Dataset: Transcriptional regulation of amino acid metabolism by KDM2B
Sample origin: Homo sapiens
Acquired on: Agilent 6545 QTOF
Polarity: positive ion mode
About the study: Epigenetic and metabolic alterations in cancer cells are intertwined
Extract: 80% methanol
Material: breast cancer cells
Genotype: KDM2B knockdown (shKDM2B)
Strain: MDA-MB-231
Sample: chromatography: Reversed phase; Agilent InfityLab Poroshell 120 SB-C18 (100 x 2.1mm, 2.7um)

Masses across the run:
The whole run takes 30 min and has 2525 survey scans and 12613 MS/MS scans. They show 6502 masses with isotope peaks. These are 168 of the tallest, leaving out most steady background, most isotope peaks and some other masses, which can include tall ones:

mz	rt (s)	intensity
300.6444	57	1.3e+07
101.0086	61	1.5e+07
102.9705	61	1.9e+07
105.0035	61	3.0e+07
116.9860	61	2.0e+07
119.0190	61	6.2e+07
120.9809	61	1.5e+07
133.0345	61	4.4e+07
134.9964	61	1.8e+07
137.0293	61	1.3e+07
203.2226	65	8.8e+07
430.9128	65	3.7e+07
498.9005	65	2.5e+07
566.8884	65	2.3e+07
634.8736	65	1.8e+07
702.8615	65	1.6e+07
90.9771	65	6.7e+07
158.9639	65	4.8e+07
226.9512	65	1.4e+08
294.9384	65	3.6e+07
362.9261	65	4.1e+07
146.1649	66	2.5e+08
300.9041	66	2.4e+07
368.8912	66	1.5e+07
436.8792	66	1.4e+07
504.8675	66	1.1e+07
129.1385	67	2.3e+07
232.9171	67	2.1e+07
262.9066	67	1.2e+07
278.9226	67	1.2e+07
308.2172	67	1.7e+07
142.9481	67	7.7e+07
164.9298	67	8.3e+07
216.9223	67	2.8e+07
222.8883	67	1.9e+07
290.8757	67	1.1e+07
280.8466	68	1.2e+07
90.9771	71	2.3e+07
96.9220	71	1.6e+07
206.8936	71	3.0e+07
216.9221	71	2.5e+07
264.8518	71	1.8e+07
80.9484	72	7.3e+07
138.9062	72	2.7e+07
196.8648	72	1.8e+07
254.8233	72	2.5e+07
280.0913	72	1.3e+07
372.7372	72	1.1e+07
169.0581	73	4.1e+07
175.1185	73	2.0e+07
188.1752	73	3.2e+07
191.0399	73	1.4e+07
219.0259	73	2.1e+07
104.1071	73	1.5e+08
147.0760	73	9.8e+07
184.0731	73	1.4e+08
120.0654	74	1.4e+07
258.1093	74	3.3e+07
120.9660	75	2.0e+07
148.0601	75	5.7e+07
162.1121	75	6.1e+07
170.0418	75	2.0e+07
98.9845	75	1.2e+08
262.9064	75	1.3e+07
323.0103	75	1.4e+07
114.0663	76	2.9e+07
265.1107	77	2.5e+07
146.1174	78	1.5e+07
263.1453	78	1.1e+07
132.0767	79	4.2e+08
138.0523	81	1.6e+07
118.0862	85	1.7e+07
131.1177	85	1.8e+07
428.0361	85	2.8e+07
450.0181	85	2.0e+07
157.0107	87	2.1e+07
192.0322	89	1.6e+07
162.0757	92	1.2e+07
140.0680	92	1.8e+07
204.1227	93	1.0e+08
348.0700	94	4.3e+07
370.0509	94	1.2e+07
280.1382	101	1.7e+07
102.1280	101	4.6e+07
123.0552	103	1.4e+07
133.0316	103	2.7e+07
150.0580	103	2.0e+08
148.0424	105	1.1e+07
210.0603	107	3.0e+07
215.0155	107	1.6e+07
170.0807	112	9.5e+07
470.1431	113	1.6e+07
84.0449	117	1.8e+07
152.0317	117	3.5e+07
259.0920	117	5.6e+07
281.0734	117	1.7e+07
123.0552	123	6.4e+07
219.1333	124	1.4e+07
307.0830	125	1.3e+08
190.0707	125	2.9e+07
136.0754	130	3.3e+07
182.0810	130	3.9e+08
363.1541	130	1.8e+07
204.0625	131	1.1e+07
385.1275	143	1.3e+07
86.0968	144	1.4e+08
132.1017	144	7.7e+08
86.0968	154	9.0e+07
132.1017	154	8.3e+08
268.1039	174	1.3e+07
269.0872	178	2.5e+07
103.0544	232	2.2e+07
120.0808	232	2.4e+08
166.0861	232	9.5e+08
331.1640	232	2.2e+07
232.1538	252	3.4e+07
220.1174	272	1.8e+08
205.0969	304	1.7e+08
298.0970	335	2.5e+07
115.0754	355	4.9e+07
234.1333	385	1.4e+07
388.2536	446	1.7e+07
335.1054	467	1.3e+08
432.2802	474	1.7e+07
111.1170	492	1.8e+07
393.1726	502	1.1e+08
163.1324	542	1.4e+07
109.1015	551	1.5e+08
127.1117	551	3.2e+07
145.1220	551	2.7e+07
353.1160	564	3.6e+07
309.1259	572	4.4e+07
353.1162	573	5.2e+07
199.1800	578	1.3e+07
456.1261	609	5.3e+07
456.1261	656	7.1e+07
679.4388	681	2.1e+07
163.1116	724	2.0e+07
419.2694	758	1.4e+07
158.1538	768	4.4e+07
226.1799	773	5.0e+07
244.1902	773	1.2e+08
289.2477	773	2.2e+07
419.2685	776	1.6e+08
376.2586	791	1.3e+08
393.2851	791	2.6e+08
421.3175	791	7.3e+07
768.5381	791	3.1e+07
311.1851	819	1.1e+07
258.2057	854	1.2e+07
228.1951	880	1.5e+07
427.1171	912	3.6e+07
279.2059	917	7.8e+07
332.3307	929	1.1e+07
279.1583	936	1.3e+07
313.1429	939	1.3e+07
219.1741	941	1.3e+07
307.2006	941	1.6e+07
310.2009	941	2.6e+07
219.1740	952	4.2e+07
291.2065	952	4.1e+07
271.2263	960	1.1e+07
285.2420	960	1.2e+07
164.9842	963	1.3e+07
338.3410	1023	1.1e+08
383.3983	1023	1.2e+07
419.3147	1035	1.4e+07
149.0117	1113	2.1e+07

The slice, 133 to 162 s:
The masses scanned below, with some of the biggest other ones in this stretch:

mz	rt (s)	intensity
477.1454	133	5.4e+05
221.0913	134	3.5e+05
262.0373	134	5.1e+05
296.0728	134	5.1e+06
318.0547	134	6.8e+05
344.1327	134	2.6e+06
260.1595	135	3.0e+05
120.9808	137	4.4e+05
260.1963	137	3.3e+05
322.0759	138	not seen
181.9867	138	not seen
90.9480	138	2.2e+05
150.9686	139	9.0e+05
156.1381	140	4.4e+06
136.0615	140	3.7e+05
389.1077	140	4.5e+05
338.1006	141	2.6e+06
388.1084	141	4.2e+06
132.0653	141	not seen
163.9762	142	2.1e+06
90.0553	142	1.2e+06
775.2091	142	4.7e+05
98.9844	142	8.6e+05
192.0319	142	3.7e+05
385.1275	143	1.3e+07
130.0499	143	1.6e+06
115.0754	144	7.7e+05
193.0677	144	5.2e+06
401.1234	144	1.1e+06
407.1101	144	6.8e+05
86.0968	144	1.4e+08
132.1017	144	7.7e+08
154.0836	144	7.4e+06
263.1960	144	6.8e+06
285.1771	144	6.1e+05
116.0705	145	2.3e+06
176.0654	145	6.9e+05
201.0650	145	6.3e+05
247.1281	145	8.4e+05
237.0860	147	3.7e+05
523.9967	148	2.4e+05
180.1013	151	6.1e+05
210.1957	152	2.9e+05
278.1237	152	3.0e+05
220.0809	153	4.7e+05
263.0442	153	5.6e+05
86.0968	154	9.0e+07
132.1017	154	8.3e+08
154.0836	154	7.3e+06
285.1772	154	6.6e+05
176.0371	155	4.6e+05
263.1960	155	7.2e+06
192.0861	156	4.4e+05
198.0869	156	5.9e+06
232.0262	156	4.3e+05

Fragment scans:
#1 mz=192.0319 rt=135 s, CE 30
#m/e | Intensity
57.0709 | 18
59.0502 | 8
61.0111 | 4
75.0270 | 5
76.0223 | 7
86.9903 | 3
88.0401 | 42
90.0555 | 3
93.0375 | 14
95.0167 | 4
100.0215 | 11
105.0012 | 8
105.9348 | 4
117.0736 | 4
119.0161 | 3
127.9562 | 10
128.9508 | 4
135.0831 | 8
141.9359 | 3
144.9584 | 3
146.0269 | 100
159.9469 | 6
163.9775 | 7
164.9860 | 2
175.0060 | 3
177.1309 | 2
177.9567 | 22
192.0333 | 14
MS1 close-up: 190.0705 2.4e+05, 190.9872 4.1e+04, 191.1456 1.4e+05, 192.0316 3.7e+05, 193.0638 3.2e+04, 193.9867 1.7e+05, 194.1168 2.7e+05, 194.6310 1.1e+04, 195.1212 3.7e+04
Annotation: Likely formula C6H9NO4S ([M+H]+, ion C6H10NO4S+). Likely class: Carboxylic acids and derivatives.
Ranked candidates for C6H9NO4S [M+H]+: 2-methyl-1,3-thiazolidine-2,4-dicarboxylic acid, CC1(C(=O)O)NC(C(=O)O)CS1 (0.29) | thiomorpholine-3,5-dicarboxylic acid, O=C(O)C1CSCC(C(=O)O)N1 (0.06) | 2-(carboxymethyl)-1,3-thiazolidine-4-carboxylic acid, O=C(O)CC1NC(C(=O)O)CS1 (0.06) | other (0.59)

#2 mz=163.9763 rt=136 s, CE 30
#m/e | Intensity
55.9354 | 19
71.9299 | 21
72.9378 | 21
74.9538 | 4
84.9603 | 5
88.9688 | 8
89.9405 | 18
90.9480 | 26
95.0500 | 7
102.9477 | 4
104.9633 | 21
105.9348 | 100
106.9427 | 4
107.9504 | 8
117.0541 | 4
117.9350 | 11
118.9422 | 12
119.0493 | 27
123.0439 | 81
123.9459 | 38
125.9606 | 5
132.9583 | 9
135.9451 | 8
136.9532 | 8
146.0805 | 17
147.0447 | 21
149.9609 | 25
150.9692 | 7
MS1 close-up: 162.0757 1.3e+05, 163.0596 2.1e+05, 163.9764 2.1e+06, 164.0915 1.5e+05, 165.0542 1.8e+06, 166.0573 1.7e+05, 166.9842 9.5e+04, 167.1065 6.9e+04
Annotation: Reads as inorganic or metal-containing ion.

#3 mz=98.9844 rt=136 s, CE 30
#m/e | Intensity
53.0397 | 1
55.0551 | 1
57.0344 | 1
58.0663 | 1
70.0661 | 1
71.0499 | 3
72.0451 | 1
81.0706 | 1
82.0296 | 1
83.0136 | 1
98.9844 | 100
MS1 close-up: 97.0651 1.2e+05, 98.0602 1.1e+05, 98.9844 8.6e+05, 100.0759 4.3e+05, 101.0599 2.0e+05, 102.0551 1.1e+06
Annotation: No formula scored well. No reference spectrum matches.

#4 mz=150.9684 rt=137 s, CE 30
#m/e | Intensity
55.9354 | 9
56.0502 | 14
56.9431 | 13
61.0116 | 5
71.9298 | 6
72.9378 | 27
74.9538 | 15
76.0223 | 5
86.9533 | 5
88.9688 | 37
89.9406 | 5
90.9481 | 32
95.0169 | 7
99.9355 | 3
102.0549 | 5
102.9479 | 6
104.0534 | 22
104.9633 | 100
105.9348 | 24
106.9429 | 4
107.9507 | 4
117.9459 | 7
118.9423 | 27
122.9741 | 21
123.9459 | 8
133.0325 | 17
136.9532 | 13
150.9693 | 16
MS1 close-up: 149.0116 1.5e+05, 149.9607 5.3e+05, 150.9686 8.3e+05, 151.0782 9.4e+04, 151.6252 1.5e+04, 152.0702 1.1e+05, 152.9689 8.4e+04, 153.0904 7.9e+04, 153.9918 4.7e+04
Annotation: Reads as inorganic or metal-containing ion.

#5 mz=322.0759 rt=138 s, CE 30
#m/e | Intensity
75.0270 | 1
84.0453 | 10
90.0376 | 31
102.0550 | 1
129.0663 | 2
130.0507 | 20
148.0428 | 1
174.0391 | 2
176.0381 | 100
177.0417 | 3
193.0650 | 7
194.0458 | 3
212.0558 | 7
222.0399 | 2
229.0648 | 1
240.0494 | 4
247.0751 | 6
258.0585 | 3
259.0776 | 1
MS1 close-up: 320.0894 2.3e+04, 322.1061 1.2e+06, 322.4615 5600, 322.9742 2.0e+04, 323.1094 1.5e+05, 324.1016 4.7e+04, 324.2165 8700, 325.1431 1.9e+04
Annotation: Ion formula C11H16NO10+; adduct and structure open. This scan alone may not settle the call. Some main peaks are unassigned, so the spectrum may be mixed.

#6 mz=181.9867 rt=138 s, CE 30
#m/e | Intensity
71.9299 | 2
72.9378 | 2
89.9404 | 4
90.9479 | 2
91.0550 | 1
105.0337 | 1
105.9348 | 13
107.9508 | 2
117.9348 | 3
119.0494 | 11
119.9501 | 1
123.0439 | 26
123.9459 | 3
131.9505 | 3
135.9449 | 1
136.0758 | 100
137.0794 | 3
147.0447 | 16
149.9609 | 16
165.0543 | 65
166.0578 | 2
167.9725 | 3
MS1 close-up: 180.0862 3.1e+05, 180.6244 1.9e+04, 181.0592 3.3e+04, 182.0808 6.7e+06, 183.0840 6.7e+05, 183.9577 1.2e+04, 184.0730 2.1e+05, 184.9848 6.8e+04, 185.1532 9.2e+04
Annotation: Reads as inorganic or metal-containing ion. This scan alone may not settle the call.

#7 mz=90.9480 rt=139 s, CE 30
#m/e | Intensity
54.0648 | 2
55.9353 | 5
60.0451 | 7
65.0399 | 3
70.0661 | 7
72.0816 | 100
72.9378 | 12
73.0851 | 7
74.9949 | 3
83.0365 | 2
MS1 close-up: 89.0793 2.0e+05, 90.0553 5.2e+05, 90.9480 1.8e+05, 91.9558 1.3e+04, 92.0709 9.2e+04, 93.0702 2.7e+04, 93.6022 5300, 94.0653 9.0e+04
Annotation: Neutral losses: H2O to 72.9378. No formula scored well. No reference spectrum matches.

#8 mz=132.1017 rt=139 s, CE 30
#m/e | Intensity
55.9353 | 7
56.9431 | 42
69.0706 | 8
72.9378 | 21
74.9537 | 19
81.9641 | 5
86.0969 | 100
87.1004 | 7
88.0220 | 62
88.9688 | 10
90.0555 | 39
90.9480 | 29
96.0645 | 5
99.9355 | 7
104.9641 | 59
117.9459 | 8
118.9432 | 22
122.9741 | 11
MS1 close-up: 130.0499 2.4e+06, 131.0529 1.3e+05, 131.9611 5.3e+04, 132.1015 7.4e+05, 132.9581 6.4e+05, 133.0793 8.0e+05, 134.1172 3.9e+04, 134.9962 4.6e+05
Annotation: Neutral losses: C3H6 to 90.0555, CH2O2 to 86.0969. Fragment formulas: 90.0555 C3H8NO2+, 86.0969 C5H12N+. Ion formula C6H14NO2+; adduct and structure open. Some main peaks are unassigned, so the spectrum may be mixed.

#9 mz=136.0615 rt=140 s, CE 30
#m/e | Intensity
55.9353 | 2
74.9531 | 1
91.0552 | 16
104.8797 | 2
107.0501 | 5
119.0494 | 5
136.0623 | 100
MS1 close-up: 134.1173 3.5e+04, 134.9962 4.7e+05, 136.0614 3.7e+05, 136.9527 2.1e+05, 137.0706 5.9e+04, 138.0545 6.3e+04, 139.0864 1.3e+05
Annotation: Ion formula C5H6N5+; adduct and structure open.

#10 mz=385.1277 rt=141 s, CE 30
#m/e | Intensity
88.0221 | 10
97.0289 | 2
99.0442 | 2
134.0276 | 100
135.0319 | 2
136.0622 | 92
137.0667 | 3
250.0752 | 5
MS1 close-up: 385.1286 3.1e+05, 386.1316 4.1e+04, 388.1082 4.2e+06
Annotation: S-adenosylhomocysteine, C14H20N6O5S, [M+H]+, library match (level 2). SMILES Nc1ncnc2c1ncn2C1OC(CSCCC(N)C(=O)O)C(O)C1O. Class: Nucleosides, nucleotides, and analogues / 5-deoxyribonucleosides.

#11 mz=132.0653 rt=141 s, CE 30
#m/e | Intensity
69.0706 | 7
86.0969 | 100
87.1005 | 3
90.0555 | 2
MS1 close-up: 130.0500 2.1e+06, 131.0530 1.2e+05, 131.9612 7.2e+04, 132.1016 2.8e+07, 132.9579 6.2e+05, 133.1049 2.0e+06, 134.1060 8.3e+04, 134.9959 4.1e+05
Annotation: Ion formula C5H10NO3+; adduct and structure open. Some main peaks are unassigned, so the spectrum may be mixed.

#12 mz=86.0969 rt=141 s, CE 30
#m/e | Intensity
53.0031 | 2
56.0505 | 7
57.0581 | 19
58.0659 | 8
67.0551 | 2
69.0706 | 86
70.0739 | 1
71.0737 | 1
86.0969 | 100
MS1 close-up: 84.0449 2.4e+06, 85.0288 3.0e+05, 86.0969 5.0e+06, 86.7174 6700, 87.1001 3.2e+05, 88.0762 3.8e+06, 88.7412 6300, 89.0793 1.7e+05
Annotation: Comes out with scan 8, which has this ion among its fragments, so it may be a piece formed before the scan. Going by this scan only: Neutral losses: NH3 to 69.0706. By mass alone: 69.0706 C5H9+. No formula scored well. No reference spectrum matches.

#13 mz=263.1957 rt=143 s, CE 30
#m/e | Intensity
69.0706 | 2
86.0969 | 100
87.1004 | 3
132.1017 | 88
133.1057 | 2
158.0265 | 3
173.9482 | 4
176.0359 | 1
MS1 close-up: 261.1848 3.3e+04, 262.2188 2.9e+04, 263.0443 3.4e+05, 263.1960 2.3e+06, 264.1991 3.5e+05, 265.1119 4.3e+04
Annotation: Appears at about the same time as scan 8, and the two masses fit one molecule, C6H13NO2, as [M+H]+ there and [2M+H]+ here. So this ion is probably C12H27N2O4+.

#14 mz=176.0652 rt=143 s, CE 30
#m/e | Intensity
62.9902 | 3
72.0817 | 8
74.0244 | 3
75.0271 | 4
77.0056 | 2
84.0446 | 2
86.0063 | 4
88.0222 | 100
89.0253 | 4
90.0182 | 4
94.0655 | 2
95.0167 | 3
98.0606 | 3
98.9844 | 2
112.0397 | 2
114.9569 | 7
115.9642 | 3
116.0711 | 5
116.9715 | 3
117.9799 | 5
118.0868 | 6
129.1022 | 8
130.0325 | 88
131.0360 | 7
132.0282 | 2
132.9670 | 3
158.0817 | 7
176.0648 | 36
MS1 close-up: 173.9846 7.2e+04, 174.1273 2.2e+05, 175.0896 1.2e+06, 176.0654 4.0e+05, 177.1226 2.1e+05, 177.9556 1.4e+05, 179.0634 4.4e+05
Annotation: Comes out with scan 8, and together they fit one molecule, C6H13NO2, as [M+H]+ there and [M+2Na-H]+ here. From this scan alone: No formula scored well. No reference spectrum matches.

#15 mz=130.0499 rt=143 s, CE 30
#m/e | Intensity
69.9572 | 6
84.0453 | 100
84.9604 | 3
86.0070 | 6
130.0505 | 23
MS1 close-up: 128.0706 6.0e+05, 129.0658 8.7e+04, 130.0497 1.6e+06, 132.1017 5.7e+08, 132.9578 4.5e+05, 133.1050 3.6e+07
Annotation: Ion formula C5H8NO3+; adduct and structure open. Likely class: Carboxylic acids and derivatives.

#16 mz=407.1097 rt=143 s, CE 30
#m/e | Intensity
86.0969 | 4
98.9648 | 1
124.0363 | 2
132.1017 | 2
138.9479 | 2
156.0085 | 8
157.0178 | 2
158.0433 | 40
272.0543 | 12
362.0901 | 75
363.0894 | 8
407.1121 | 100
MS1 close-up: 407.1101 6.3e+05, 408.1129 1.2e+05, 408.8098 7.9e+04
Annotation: Comes out with scan 10, and together they fit one molecule, C14H20N6O5S, as [M+H]+ there and [M+Na]+ here. S-adenosylhomocysteine, C14H20N6O5S, [M+Na]+, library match (level 2). SMILES Nc1ncnc2c1ncn2C1OC(CSCCC(N)C(=O)O)C(O)C1O. Belongs to 5-deoxyribonucleosides.

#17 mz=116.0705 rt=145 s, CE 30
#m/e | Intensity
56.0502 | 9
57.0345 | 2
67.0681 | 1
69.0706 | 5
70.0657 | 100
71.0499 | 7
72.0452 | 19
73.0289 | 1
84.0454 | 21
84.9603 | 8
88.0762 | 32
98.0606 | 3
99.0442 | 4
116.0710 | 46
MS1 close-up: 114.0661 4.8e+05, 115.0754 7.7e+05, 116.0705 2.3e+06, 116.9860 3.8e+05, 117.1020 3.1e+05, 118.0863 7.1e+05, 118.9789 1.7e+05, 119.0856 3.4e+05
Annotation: Neutral losses: CO to 88.0762, CH4O to 84.0454, CH2O2 to 70.0657. Peaks explained: 88.0762 C4H10NO+, 84.0454 C4H6NO+, 72.0452 C3H6NO+, 71.0499 C4H7O+, 70.0657 C4H8N+, 56.0502 C3H6N+. Likely formula C5H9NO2 ([M+H]+, ion C5H10NO2+).

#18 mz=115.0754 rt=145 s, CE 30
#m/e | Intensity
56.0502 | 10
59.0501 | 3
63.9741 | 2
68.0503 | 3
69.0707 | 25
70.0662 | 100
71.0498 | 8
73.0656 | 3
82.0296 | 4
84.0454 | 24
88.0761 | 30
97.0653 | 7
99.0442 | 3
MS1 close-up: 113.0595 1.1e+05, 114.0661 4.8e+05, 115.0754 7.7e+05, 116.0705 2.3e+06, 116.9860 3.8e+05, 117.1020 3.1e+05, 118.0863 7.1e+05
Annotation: Neutral losses: CH2O2 to 69.0707. By mass alone: 97.0653 C6H9O+, 71.0498 C4H7O+, 56.0502 C3H6N+. No formula scored well. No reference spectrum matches.

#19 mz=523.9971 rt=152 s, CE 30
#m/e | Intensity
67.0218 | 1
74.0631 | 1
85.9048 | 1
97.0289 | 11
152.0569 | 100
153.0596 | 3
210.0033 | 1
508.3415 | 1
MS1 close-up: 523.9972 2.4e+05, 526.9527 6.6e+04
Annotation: [M+H]+ of C10H16N5O14P3; probably Guanosine triphosphate, Nc1nc2c(ncn2C2OC(COP(=O)(O)OP(=O)(O)OP(=O)(O)O)C(O)C2O)c(=O)[nH]1 or a near isomer. Likely class: Purine nucleotides.
Ranked candidates for C10H16N5O14P3 [M+H]+: Guanosine triphosphate, Nc1nc2c(ncn2C2OC(COP(=O)(O)OP(=O)(O)OP(=O)(O)O)C(O)C2O)c(=O)[nH]1 (0.34) | 8-hydroxy-ATP, Nc1ncnc2c1nc(O)n2C1OC(COP(=O)(O)OP(=O)(O)OP(=O)(O)O)C(O)C1O (0.07) | Nc1ncnc2c1N1OC1N2C1OC(COP(=O)(O)OP(=O)(O)OP(=O)(O)O)C(O)C1O (0.06) | N=c1nc(O)c2ncn(C3OC(COP(=O)(O)OP(=O)(O)O)C(OP(=O)(O)O)C3O)c2[nH]1 (0.04) | other (0.49)

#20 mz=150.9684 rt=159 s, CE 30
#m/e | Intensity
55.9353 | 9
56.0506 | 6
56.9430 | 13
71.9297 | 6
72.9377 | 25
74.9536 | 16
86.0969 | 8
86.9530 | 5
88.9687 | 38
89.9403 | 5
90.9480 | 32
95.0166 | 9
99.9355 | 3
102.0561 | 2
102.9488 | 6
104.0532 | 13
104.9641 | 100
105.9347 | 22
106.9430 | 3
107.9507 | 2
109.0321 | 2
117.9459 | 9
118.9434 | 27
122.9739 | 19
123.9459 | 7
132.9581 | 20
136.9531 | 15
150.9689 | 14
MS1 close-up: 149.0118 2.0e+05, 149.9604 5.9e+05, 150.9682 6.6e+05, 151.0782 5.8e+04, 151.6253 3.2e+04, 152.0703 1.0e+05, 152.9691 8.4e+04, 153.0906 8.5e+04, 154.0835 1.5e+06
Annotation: Reads as inorganic or metal-containing ion.

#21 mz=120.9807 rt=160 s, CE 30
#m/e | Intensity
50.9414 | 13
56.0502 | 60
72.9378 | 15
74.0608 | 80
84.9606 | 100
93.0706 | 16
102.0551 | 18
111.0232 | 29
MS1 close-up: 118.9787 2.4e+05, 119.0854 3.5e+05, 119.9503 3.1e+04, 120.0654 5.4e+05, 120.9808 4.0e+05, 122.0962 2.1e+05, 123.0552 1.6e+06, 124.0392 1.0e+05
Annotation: Neutral losses: 2 H2O to 84.9606. No formula scored well. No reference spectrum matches.

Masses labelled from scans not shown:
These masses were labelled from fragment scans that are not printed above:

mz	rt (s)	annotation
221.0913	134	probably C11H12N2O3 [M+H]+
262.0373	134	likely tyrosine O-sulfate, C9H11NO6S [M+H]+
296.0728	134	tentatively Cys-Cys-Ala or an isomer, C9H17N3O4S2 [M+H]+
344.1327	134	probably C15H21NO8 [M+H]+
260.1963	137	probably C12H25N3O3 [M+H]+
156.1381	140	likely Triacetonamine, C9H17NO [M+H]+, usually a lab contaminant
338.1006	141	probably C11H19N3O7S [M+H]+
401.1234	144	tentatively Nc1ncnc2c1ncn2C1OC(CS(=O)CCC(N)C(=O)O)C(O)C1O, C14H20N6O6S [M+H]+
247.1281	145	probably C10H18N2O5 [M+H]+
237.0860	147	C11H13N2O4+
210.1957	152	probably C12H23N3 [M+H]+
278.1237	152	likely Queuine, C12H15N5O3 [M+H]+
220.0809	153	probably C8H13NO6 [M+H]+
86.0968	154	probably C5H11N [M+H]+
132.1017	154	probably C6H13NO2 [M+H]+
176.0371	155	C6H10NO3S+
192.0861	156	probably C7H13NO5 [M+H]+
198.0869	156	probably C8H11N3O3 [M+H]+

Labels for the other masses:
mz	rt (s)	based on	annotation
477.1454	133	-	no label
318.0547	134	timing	probably [M+Na]+ of the molecule that gives 296.0728 (tentatively Cys-Cys-Ala or an isomer)
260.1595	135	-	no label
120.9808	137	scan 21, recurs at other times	no label (perhaps background, or a peak's tail)
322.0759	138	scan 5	probably C11H16NO10+ (the spectrum may be mixed) (not in the survey scan, so doubtful)
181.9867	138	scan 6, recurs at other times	probably an inorganic or metal-containing ion (not in the survey scan, so doubtful) (perhaps background, or a peak's tail)
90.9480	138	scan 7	no label
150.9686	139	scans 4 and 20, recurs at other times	probably an inorganic or metal-containing ion (perhaps background, or a peak's tail)
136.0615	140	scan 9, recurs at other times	probably C5H6N5+ (perhaps background, or a peak's tail)
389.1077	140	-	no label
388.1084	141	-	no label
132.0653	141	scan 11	probably C5H10NO3+ (the spectrum may be mixed) (not in the survey scan, so doubtful)
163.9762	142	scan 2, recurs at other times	probably an inorganic or metal-containing ion (perhaps background, or a peak's tail)
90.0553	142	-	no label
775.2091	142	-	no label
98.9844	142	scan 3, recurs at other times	no label (perhaps background, or a peak's tail)
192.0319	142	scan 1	probably C6H9NO4S [M+H]+
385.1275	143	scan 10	putatively S-adenosylhomocysteine, C14H20N6O5S [M+H]+
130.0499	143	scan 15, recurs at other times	C5H8NO3+ (perhaps background, or a peak's tail)
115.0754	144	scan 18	no label
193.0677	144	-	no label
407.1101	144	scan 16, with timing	probably [M+Na]+ of the molecule that gives 385.1275 (putatively S-adenosylhomocysteine)
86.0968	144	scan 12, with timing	probably an in-source fragment of the molecule that gives 132.1017 (C6H13NO2)
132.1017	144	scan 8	probably C6H14NO2+ (the spectrum may be mixed), which with 154.0836, 176.0654, 263.1960, 285.1771 and 86.0968 fits [M+H]+ of C6H13NO2
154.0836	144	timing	probably [M+Na]+ of the molecule that gives 132.1017 (C6H13NO2)
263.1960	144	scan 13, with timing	probably [2M+H]+ of the molecule that gives 132.1017 (C6H13NO2)
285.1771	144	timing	probably [2M+Na]+ of the molecule that gives 132.1017 (C6H13NO2)
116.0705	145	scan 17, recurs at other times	probably C5H9NO2 [M+H]+ (perhaps background, or a peak's tail)
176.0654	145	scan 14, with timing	probably [M+2Na-H]+ of the molecule that gives 132.1017 (C6H13NO2)
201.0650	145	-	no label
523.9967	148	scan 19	likely Guanosine triphosphate or an isomer, C10H16N5O14P3 [M+H]+
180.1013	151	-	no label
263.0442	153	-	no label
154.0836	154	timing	probably [M+Na]+ of the molecule that gives 132.1017 (C6H13NO2)
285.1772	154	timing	probably [2M+Na]+ of the molecule that gives 132.1017 (C6H13NO2)
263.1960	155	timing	probably [2M+H]+ of the molecule that gives 132.1017 (C6H13NO2)
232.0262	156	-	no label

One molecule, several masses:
- At 134 s, 2 masses probably come from one molecule, tentatively Cys-Cys-Ala or an isomer (C9H17N3O4S2): 296.0728 [M+H]+ and 318.0547 [M+Na]+.
- At 143 s, 2 masses probably come from one molecule, putatively S-adenosylhomocysteine (C14H20N6O5S): 385.1275 [M+H]+ and 407.1101 [M+Na]+.
- At 144 s, 6 masses probably come from one molecule, C6H13NO2: 132.1017 [M+H]+, 154.0836 [M+Na]+, 176.0654 [M+2Na-H]+, 263.1960 [2M+H]+, 285.1771 [2M+Na]+ and 86.0968 fragment.
- At 154 s, 4 masses probably come from one molecule, C6H13NO2: 132.1017 [M+H]+, 154.0836 [M+Na]+, 263.1960 [2M+H]+ and 285.1772 [2M+Na]+.